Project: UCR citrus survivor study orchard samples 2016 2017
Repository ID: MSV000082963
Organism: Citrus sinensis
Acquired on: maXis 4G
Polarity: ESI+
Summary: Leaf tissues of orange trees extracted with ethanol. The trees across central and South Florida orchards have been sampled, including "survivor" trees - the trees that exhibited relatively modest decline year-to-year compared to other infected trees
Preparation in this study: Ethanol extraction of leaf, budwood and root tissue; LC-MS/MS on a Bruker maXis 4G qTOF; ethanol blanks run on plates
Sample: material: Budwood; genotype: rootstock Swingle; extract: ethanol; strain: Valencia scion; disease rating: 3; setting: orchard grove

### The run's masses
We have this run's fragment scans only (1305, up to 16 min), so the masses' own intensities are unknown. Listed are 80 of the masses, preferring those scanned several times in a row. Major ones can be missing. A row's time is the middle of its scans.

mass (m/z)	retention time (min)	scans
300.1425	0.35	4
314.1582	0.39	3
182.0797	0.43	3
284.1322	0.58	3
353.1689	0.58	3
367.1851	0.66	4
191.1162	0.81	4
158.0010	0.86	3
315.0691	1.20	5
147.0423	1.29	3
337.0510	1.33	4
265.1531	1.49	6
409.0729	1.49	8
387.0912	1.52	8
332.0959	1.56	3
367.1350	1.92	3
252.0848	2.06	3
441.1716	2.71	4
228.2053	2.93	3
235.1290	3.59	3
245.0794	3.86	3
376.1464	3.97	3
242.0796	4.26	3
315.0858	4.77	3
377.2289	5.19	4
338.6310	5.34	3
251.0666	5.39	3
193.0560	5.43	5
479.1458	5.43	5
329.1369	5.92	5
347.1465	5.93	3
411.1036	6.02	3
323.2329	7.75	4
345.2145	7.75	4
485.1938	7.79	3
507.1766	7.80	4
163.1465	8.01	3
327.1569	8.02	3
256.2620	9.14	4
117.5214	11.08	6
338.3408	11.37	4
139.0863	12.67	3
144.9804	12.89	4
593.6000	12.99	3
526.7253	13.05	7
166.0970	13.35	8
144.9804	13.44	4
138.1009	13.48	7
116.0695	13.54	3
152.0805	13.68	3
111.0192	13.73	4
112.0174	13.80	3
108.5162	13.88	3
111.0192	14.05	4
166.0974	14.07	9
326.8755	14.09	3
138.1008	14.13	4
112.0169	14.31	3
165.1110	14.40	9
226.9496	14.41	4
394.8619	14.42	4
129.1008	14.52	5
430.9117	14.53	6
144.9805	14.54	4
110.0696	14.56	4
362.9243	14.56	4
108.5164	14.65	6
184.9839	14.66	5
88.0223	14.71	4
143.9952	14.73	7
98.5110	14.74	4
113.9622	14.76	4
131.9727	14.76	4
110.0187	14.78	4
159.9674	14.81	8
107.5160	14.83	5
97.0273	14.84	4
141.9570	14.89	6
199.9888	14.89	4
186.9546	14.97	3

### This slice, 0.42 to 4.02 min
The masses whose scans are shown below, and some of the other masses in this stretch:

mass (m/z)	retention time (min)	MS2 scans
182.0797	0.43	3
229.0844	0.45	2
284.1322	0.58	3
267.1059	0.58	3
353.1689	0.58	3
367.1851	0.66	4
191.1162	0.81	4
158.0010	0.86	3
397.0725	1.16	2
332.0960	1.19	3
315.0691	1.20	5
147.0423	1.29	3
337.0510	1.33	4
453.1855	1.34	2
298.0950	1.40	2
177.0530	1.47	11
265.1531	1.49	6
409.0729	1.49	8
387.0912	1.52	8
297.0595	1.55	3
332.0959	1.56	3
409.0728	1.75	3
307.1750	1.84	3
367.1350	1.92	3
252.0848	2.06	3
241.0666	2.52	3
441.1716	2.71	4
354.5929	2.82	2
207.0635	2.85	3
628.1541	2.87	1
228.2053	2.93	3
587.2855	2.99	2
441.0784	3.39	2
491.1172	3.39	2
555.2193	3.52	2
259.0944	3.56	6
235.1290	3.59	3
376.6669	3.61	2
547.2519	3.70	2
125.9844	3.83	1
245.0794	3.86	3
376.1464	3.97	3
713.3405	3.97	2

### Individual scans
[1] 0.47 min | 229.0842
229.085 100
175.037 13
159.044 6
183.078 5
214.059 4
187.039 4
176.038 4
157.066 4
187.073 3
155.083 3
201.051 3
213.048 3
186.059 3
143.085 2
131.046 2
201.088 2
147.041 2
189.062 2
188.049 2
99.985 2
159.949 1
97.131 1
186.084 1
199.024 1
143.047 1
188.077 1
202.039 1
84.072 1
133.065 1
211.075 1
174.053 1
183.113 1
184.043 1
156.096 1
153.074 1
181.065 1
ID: Ion formula C14H13O3+; adduct and structure open. This scan alone may not settle the call.

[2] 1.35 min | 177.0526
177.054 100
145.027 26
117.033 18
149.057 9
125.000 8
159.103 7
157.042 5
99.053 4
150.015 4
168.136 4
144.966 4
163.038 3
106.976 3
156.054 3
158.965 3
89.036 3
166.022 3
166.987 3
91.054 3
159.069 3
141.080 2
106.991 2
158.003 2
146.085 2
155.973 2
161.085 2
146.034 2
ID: Losses from the precursor: CO to 149.057, CH4O to 145.027. No confident formula. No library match.

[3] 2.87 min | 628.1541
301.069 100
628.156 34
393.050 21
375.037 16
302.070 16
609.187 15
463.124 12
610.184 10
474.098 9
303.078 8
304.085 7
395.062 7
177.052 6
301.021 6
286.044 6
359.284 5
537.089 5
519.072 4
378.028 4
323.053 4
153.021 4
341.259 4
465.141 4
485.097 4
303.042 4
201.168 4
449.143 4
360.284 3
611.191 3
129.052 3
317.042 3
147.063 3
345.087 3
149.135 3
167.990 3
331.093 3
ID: No confident formula. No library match.

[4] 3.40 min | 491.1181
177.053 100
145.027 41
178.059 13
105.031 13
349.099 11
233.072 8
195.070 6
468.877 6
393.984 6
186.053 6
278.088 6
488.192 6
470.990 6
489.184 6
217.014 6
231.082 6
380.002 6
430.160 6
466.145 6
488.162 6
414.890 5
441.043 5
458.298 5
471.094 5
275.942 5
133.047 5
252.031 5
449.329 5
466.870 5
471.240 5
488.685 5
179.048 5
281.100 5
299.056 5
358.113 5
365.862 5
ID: Ion formula probably C23H23O12+.
Peaks:
145.027 C9H5O2+
177.053 C10H9O3+
179.048 C13H7O+
231.082 C17H11O+
281.100 C14H17O6+
299.056 C16H11O6+

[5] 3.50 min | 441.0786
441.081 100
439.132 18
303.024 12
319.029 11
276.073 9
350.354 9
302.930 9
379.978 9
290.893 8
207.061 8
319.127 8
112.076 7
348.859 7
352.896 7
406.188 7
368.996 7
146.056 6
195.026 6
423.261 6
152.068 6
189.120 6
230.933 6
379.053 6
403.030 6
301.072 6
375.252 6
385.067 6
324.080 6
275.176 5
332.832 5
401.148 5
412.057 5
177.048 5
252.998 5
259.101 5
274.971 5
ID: Ion formula C20H18NaO10+; adduct and structure open. This ion alone may not settle the call.

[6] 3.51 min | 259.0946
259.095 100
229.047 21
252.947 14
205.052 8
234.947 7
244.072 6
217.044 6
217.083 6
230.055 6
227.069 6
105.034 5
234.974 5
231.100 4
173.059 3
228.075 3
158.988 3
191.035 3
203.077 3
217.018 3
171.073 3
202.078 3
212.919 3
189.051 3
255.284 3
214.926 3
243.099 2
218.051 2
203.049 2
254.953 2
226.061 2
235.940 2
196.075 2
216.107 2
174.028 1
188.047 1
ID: Ion formula probably C15H15O4+. This scan alone may not settle the call.

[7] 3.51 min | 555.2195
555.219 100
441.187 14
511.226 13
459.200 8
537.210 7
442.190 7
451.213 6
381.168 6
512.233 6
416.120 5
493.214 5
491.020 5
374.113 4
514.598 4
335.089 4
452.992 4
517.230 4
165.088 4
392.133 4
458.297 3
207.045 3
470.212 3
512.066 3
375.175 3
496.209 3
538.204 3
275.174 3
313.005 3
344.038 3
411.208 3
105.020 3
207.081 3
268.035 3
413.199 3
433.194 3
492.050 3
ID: Ion formula probably C28H36NaO10+.
Peaks:
165.088 C8H14NaO2+
207.081 C15H11O+
335.089 C18H16NaO5+
375.175 C19H28NaO6+
413.199 C24H29O6+
451.213 C27H31O6+
511.226 C27H36NaO8+ (CO2 lost)
537.210 C28H34NaO9+ (H2O lost)
555.219 C28H36NaO10+ (precursor)

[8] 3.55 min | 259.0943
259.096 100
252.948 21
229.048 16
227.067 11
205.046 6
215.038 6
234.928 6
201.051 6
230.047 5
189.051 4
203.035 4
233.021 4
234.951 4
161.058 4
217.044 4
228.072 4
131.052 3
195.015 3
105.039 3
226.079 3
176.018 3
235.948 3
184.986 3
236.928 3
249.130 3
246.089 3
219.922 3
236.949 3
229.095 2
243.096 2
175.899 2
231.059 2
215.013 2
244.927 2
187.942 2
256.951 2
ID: Ion formula C15H15O4+; adduct and structure open. This scan alone may not settle the call.

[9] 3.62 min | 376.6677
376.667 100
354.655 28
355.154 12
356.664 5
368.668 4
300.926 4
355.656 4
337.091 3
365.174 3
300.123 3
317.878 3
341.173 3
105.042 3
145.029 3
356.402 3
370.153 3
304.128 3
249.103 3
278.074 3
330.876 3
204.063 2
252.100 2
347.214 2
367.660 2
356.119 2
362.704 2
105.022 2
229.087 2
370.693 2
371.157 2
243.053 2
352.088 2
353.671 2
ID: Reads as inorganic or metal-containing ion. This scan alone may not settle the call.

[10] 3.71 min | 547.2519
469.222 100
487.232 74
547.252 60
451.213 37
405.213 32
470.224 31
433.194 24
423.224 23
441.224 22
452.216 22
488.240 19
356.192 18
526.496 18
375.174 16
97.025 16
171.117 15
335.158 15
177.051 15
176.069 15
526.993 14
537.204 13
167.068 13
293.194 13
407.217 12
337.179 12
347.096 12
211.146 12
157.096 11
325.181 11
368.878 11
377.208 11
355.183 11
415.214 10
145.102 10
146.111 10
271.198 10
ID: Ion formula probably C29H39O10+. This scan alone may not settle the call.
Peaks:
145.102 C11H13+
171.117 C13H15+
293.194 C14H29O6+
325.181 C21H25O3+
337.179 C22H25O3+
347.096 C14H19O10+
377.208 C25H29O3+
405.213 C19H33O9+
415.214 C24H31O6+
441.224 C26H33O6+
451.213 C27H31O6+
469.222 C27H33O7+ (C2H6O3 lost)
487.232 C27H35O8+ (C2H4O2 lost)
547.252 C29H39O10+ (precursor)

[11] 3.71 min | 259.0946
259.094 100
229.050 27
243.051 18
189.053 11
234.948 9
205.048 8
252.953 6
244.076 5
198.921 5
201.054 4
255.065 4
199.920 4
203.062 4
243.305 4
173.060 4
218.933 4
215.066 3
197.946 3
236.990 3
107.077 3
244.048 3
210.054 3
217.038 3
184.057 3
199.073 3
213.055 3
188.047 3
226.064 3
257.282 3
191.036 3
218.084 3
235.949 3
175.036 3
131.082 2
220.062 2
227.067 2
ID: Ion formula C15H15O4+; adduct and structure open. This scan alone may not settle the call.

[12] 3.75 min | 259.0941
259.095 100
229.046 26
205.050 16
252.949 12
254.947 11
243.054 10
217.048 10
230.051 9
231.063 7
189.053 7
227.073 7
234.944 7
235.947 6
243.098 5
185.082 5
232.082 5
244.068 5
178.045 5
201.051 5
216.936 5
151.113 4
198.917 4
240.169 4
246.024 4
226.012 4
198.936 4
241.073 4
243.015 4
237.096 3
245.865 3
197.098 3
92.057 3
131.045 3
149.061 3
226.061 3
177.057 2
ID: Ion formula probably C13H16NaO4+.

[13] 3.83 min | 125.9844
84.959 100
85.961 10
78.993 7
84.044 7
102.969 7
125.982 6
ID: Likely calcium adduct ion: CaC3H4NO2+.

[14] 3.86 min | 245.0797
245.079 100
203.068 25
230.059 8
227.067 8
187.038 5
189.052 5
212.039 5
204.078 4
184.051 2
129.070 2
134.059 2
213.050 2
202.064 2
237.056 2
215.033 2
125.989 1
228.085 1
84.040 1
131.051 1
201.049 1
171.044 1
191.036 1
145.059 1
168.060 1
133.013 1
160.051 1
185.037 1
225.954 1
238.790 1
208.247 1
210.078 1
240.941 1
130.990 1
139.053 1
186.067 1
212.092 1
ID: Ion formula probably C14H13O4+.

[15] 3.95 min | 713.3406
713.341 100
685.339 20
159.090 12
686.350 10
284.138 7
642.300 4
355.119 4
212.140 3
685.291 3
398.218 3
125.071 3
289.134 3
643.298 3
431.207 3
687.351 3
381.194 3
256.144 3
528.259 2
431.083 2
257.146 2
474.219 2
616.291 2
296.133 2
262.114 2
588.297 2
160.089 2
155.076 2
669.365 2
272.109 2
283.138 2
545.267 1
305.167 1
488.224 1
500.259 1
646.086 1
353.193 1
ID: Ion C37H45N8O7+, likely [M+H]+ of C37H44N8O7; structure open. Class: Carboxylic acids and derivatives.
Candidates for C37H44N8O7 [M+H]+, with the chance of each:
21% CC1NC(=O)CNC(=O)CNC(=O)C(Cc2ccccc2)NC(=O)C(Cc2c[nH]c3ccccc23)NC(=O)C2CCCN2C(=O)C2CCCN2C1=O (in silico)
79% not listed
Peaks:
125.071 C6H9N2O+
159.090 C10H11N2+
256.144 C15H18N3O+
262.114 C8H16N5O5+
272.109 C8H14N7O4+
284.138 C16H18N3O2+
431.083 C19H11N8O5+
616.291 C32H38N7O6+ (C5H7NO lost)
642.300 C34H40N7O6+ (C3H5NO lost)
643.298 C33H39N8O6+ (C4H6O lost)
713.341 C37H45N8O7+ (precursor)

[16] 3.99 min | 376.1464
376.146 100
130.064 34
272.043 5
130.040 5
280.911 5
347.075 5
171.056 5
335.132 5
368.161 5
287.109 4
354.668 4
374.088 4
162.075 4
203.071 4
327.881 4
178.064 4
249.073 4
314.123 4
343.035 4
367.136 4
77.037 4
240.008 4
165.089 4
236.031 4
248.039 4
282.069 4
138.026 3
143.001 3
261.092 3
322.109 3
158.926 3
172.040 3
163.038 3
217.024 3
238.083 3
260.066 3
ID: Ion formula probably C18H22N3O6+. This scan alone may not settle the call.
Peaks:
77.037 C6H5+
130.040 C7H4N3+
130.064 C9H8N+
162.075 C6H12NO4+
171.056 C10H7N2O+
172.040 C10H6NO2+
178.064 C13H8N+
203.071 C12H11O3+
238.083 C10H12N3O4+
260.066 C12H10N3O4+
376.146 C18H22N3O6+ (precursor)

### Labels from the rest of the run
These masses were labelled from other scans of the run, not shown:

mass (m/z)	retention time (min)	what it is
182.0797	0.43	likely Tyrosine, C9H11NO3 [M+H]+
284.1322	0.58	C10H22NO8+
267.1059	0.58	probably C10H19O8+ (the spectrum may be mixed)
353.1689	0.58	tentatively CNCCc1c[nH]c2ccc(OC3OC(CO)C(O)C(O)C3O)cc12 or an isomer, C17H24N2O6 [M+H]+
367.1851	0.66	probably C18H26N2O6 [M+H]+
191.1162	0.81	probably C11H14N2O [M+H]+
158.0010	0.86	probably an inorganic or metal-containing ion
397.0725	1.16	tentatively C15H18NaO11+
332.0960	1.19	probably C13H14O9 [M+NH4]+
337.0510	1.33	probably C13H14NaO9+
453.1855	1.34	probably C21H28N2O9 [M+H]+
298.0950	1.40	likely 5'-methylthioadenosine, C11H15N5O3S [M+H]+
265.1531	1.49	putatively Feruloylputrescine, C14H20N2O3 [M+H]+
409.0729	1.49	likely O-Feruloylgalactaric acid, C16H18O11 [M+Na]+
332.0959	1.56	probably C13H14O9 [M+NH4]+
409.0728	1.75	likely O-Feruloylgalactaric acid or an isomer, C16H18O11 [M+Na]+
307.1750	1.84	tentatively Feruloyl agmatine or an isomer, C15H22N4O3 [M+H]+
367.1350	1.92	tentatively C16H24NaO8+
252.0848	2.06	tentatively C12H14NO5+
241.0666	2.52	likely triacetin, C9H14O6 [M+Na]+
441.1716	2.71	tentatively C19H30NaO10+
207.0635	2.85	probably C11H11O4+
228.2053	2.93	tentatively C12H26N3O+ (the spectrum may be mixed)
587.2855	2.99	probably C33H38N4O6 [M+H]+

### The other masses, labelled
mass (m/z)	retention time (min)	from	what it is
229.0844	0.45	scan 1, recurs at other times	probably C14H13O3+ (perhaps background, or a peak's tail)
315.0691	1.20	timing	probably [M+H]+ of the molecule that gives 332.0960 (C13H14O9)
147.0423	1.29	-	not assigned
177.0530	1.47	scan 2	not assigned
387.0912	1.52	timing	probably [M+H]+ of the molecule that gives 409.0729 (likely O-Feruloylgalactaric acid)
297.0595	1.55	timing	probably [M+H-H2O]+ of the molecule that gives 332.0959 (C13H14O9)
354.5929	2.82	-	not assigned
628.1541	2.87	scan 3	not assigned
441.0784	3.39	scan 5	probably C20H18NaO10+
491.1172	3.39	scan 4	tentatively C23H23O12+
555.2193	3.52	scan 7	tentatively C28H36NaO10+
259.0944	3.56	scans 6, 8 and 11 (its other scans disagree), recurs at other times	tentatively C15H15O4+ (perhaps background, or a peak's tail)
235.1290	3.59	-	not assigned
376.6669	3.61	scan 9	probably an inorganic or metal-containing ion
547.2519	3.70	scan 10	tentatively C29H39O10+
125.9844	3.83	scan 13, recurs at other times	probably a calcium adduct ion (perhaps background, or a peak's tail)
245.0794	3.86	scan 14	tentatively C14H13O4+
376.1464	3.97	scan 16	tentatively C18H22N3O6+
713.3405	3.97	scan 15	probably C37H44N8O7 [M+H]+

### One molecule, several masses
- At 1.19 min, 2 masses probably come from one molecule, C13H14O9: 332.0960 [M+NH4]+ and 315.0691 [M+H]+.
- At 1.49 min, 2 masses probably come from one molecule, likely O-Feruloylgalactaric acid (C16H18O11): 409.0729 [M+Na]+ and 387.0912 [M+H]+.
- At 1.56 min, 2 masses probably come from one molecule, C13H14O9: 332.0959 [M+NH4]+ and 297.0595 [M+H-H2O]+.